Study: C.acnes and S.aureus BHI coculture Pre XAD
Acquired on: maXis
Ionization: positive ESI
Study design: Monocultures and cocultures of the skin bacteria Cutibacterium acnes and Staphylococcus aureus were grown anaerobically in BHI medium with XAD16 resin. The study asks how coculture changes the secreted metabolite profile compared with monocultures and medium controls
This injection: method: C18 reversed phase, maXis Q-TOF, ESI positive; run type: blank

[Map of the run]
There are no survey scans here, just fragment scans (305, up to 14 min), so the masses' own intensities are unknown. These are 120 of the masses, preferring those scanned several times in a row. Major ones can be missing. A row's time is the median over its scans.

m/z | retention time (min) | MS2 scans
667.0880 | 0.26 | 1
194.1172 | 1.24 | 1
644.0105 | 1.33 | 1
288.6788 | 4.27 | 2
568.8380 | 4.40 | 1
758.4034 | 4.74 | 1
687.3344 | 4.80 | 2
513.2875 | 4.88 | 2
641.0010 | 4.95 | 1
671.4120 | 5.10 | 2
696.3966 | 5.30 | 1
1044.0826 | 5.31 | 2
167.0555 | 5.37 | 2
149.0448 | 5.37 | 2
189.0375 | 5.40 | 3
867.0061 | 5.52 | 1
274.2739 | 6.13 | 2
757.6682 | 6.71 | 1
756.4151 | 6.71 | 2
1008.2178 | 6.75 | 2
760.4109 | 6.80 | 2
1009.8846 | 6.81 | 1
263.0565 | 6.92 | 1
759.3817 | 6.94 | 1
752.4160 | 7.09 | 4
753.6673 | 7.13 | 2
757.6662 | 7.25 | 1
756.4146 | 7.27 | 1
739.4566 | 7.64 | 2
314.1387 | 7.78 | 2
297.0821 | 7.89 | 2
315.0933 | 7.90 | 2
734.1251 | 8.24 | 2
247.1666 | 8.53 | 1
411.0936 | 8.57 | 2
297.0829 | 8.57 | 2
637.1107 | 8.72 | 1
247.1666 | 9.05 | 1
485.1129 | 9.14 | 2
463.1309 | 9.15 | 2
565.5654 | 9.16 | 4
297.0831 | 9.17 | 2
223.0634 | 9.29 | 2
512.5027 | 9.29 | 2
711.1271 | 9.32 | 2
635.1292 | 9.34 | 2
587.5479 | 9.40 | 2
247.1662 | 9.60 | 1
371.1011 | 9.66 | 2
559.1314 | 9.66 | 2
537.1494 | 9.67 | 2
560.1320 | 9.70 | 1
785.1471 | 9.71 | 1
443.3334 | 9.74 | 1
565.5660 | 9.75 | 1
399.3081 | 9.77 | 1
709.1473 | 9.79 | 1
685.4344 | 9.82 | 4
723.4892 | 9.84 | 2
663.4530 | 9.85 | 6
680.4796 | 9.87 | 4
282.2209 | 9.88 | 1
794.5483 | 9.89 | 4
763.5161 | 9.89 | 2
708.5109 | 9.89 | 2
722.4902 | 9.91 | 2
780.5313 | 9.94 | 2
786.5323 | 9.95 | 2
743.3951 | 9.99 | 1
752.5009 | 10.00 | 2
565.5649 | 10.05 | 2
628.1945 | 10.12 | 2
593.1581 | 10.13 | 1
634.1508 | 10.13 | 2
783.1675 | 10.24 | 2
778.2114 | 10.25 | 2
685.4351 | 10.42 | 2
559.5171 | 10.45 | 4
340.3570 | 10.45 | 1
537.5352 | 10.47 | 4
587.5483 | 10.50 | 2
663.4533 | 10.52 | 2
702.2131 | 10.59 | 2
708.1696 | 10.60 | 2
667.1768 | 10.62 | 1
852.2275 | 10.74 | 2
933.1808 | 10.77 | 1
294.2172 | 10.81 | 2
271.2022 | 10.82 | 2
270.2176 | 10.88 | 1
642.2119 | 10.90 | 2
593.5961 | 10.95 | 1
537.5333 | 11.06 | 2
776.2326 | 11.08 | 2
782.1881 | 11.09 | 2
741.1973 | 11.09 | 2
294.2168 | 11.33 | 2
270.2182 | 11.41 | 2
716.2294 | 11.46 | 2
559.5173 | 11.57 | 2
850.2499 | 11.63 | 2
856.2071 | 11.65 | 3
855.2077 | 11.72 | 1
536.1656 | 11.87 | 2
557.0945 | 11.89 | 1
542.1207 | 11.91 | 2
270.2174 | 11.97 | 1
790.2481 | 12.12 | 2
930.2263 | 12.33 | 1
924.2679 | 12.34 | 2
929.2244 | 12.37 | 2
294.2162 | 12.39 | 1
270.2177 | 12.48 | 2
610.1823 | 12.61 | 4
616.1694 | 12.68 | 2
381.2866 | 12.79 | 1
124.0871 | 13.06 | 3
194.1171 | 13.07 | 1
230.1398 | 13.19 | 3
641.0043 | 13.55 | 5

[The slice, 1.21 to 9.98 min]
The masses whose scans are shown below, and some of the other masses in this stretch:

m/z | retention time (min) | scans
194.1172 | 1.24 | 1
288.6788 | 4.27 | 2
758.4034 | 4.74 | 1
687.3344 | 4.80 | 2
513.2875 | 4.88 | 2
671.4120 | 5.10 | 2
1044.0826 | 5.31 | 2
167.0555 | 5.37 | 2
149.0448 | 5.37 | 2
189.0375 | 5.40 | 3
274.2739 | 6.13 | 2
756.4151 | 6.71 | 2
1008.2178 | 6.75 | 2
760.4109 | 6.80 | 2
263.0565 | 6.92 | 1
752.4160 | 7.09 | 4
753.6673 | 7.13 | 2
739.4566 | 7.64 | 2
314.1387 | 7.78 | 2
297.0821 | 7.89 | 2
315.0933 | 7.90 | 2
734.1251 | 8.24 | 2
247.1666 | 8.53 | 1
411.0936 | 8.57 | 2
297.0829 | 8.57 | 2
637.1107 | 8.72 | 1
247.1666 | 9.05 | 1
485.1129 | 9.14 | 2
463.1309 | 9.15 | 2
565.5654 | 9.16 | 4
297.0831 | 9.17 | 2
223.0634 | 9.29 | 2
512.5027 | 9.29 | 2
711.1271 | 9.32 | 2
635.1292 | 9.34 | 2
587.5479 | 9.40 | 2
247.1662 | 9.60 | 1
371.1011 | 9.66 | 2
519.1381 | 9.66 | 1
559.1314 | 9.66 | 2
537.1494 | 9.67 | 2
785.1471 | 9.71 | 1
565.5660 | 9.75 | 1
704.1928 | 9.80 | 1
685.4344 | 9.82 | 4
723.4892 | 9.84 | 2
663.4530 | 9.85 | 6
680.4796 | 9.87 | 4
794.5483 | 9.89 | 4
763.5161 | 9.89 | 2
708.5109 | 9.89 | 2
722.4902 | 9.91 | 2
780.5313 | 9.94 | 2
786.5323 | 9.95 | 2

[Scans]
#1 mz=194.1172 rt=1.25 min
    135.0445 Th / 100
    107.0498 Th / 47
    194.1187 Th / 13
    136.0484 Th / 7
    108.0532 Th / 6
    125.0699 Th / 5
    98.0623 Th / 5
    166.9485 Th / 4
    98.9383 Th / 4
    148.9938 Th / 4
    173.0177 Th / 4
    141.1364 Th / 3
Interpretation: Ion formula probably C11H16NO2+. The call may need more than this one scan.
Fragment ions: 194.1187: precursor; 135.0445: C8H7O2+; 107.0498: C7H7O+

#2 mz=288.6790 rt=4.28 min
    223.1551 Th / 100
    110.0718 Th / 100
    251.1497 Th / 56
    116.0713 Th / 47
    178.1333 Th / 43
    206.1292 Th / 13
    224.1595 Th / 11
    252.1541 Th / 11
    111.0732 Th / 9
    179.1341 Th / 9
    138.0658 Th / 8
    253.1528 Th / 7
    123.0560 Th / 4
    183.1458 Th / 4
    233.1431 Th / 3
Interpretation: No confident match or formula.

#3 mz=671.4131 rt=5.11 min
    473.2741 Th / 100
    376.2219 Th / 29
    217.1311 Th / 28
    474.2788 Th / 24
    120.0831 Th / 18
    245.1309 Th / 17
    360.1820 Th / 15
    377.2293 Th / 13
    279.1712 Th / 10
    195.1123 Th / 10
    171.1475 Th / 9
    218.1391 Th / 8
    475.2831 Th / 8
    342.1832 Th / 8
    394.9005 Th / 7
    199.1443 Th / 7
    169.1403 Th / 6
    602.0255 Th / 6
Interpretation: Tentatively CC(C)CC(NC(=O)C(Cc1ccccc1)NC(=O)C1CCCN1C(=O)C1CCCN1C(=O)C(NC(=O)C(N)C(C)C)C(C)C)C(=O)O or a related isomer (C35H54N6O7, [M+H]+). Class: Polypeptides.
Fragment ions: 376.2219: C20H30N3O4+; 279.1712: C15H23N2O3+; 199.1443: C10H19N2O2+; 195.1123: C10H15N2O2+

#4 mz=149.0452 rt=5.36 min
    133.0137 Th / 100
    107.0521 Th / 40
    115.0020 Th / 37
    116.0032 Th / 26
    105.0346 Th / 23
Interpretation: Ion formula probably C6H13S2+. Some main peaks are unassigned, so the spectrum may be mixed.

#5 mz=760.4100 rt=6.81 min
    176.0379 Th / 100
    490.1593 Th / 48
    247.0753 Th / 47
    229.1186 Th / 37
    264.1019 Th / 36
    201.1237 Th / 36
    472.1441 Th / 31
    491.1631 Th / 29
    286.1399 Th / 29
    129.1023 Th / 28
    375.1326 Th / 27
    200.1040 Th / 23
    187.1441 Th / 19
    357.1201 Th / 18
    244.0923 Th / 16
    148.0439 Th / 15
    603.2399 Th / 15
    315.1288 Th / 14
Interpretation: By mass alone: 129.1023 C6H13N2O+.

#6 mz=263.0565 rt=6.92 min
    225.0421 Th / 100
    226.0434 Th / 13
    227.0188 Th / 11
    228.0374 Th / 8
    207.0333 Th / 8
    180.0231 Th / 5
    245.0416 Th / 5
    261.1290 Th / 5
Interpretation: Reads as siloxane background ion.

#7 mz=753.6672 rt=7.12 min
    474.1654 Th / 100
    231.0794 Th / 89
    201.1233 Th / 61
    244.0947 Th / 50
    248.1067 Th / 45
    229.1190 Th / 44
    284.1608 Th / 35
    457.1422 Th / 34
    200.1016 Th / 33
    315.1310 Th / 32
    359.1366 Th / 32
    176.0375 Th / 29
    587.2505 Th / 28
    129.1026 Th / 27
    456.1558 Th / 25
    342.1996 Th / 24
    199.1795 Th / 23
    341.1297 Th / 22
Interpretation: By mass alone: 129.1026 C6H13N2O+.

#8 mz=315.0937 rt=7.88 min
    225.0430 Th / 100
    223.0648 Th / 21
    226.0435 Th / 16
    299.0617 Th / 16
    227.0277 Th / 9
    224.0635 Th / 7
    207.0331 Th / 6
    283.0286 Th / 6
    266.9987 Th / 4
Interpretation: Reads as siloxane background ion.

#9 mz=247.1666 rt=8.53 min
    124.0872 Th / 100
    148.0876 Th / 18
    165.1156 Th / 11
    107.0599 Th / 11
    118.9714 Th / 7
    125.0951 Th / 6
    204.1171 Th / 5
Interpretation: Ion formula probably C12H19N6+.
Fragment ions: 148.0876: C8H10N3+; 124.0872: C6H10N3+; 107.0599: C6H7N2+

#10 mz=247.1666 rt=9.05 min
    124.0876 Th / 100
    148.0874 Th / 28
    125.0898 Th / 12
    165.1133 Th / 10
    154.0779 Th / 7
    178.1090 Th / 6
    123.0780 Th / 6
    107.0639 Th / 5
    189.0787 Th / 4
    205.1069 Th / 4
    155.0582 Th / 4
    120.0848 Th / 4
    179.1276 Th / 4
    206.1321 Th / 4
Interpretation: Ion formula probably C12H19N6+. Another ion of the same compound would help confirm this.
Fragment ions: 178.1090: C8H12N5+; 165.1133: C8H13N4+; 148.0874: C8H10N3+; 124.0876: C6H10N3+

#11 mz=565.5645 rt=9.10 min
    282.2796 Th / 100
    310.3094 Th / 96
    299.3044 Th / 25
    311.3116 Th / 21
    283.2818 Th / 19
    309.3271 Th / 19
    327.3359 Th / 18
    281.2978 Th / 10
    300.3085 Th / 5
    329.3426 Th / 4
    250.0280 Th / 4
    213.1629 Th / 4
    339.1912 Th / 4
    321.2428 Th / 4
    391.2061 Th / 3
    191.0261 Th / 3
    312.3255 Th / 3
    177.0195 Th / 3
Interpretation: [M+H]+ of C36H72N2O2; probably N-[2-(hexadecanoylamino)ethyl]octadecanamide, CCCCCCCCCCCCCCCCCC(=O)NCCNC(=O)CCCCCCCCCCCCCCC or a near isomer. Class: Fatty Acyls.
Fragment ions: 327.3359: C20H43N2O+; 310.3094: C20H40NO+; 309.3271: C20H41N2+; 299.3044: C18H39N2O+; 282.2796: C18H36NO+; 213.1629: C16H21+

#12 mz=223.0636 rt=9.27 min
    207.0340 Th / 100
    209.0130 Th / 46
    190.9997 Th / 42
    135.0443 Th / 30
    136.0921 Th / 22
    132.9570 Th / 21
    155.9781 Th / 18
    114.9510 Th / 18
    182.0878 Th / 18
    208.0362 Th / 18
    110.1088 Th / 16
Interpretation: Reads as siloxane background ion.

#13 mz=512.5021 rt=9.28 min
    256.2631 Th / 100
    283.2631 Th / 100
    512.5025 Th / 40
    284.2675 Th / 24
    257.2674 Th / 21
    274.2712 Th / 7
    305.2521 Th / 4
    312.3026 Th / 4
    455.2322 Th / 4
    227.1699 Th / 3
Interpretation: Ion formula C32H66NO3+; adduct and structure open. This scan alone may not settle the call.
Fragment ions: 512.5025: precursor; 283.2631: C18H35O2+; 256.2631: C16H34NO+

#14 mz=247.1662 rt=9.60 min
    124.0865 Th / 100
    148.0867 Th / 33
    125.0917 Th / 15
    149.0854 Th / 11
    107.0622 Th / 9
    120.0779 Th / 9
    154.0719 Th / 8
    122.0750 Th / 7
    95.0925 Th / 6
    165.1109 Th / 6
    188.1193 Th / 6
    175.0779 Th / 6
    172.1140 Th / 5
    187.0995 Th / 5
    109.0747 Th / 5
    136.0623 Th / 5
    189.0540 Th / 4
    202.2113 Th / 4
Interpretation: Ion formula probably C12H19N6+. Another ion of the same compound would help confirm this.
Fragment ions: 148.0867: C8H10N3+; 136.0623: C5H6N5+; 124.0865: C6H10N3+

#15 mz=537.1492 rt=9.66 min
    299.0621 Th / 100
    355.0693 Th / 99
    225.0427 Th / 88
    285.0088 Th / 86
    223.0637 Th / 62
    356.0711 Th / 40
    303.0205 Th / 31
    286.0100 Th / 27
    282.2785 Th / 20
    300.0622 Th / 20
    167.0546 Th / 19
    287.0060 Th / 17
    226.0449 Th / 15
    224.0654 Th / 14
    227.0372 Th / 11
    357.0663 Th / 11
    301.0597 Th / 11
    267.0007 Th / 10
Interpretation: Reads as siloxane background ion.

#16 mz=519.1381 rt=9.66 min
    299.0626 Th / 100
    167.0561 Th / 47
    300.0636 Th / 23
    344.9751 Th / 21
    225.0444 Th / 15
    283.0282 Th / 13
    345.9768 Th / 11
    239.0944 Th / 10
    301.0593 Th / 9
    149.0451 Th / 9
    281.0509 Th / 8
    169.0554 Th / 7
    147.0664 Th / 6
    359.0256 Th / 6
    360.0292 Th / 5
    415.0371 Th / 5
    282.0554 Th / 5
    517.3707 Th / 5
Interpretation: Reads as siloxane background ion.

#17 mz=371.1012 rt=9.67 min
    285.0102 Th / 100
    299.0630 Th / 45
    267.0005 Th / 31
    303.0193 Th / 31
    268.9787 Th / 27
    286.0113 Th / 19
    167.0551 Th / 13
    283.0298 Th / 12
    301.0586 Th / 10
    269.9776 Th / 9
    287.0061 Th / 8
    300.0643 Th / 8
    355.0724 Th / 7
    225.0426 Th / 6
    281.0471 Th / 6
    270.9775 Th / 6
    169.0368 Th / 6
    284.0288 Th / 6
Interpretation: Reads as siloxane background ion.

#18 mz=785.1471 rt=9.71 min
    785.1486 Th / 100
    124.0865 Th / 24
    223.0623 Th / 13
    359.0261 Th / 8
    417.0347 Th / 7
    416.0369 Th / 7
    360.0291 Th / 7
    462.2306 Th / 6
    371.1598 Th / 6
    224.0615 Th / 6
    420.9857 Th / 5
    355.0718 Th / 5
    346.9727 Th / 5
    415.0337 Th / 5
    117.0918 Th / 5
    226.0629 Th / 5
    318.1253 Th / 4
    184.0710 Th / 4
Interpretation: By mass alone: 124.0865 C6H10N3+, 117.0918 C6H13O2+.

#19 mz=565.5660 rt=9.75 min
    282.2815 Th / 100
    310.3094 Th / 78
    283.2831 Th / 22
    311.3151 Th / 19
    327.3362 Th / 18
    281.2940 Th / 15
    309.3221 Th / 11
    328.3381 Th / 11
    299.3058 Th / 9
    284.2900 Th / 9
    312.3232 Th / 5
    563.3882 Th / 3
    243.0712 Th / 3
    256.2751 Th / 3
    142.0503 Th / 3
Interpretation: Ion formula C36H73N2O2+; adduct and structure open. This scan alone may not settle the call.

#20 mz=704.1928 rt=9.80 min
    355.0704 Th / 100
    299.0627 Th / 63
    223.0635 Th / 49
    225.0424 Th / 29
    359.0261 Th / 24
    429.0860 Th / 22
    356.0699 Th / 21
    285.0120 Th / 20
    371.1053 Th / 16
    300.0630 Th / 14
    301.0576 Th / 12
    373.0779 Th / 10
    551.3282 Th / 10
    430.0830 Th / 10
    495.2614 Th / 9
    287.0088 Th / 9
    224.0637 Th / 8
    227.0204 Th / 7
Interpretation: Reads as siloxane background ion.

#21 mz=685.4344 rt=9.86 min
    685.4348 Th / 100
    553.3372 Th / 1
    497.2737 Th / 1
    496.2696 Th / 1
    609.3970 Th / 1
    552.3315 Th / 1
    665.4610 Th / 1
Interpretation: Ion formula probably C42H63NaO4P+. Another ion of the same compound would help confirm this.

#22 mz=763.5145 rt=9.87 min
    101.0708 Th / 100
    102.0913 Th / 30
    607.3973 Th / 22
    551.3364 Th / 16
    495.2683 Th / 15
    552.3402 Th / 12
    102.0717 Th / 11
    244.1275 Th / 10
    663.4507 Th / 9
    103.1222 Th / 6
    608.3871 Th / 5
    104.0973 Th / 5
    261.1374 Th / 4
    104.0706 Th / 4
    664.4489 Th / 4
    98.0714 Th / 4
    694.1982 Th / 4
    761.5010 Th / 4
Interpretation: By mass alone: 103.1222 C5H15N2+, 102.0913 C5H12NO+, 101.0708 C4H9N2O+.

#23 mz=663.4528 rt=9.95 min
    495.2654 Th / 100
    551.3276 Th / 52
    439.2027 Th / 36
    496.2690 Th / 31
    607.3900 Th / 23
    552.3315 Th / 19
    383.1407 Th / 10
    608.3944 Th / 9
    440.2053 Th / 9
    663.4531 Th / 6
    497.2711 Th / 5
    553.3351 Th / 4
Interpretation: Level 2: Tris(2,4-di-tert-butylphenyl)phosphate | C42H63O4P | [M+H]+ | O(c1ccc(C(C)(C)C)cc1C(C)(C)C)P(=O)(Oc1ccc(C(C)(C)C)cc1C(C)(C)C)Oc1ccc(C(C)(C)C)cc1C(C)(C)C. Class: Organic acids and derivatives > Organic phosphoric acids and derivatives.
Fragment ions: 663.4531: precursor; 607.3900: C38H56O4P+; 551.3276: C34H48O4P+; 495.2654: C30H40O4P+; 439.2027: C26H32O4P+; 383.1407: C22H24O4P+

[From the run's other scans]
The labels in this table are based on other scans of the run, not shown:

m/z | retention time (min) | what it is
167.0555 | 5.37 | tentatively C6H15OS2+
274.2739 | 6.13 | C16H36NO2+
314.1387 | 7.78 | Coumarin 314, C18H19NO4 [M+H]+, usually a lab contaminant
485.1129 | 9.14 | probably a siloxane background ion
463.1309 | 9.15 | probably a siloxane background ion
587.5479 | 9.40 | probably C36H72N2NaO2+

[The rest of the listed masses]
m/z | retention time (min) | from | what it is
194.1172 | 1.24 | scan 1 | tentatively C11H16NO2+
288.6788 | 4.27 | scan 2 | unknown
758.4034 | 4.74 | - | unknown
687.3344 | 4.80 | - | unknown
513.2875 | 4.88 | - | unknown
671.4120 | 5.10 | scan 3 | tentatively CC(C)CC(NC(=O)C(Cc1ccccc1)NC(=O)C1CCCN1C(=O)C1CCCN1C(=O)C(NC(=O)C(N)C(C)C)C(C)C)C(=O)O or an isomer, C35H54N6O7 [M+H]+
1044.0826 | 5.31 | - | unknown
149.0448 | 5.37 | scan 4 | tentatively C6H13S2+ (the spectrum may be mixed)
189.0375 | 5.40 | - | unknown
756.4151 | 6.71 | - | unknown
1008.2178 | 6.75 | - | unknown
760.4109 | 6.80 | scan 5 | unknown
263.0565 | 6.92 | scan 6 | probably a siloxane background ion
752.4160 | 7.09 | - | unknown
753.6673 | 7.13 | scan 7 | unknown
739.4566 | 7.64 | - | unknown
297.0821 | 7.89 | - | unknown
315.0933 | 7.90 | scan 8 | probably a siloxane background ion
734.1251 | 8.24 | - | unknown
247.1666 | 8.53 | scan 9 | tentatively C12H19N6+
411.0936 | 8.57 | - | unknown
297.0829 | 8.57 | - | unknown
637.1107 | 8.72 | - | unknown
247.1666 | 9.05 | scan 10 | tentatively C12H19N6+
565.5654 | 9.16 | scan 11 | likely N-[2-(hexadecanoylamino)ethyl]octadecanamide or an isomer, C36H72N2O2 [M+H]+, usually a lab contaminant
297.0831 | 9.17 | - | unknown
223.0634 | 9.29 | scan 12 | probably a siloxane background ion
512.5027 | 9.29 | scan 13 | probably C32H66NO3+
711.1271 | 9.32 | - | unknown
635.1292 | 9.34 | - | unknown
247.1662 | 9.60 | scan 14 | tentatively C12H19N6+
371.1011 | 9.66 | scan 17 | probably a siloxane background ion
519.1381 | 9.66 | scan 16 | probably a siloxane background ion
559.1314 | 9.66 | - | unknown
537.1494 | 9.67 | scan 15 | probably a siloxane background ion
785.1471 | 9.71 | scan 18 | unknown
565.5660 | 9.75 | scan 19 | probably C36H73N2O2+
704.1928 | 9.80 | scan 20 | probably a siloxane background ion
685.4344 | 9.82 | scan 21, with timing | probably [M+Na]+ of the molecule that gives 663.4530 (putatively Tris(2,4-di-tert-butylphenyl)phosphate), usually a lab contaminant
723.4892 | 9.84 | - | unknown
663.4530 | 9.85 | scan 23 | putatively Tris(2,4-di-tert-butylphenyl)phosphate, C42H63O4P [M+H]+, usually a lab contaminant
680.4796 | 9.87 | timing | probably [M+NH4]+ of the molecule that gives 663.4530 (putatively Tris(2,4-di-tert-butylphenyl)phosphate), usually a lab contaminant
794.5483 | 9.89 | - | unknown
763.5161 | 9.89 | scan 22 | unknown
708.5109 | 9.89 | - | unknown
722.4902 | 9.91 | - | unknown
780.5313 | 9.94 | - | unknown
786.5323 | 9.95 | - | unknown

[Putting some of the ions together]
- At 9.85 min, 3 masses probably come from one molecule, putatively Tris(2,4-di-tert-butylphenyl)phosphate (C42H63O4P), usually a lab contaminant: 663.4530 [M+H]+, 685.4344 [M+Na]+ and 680.4796 [M+NH4]+.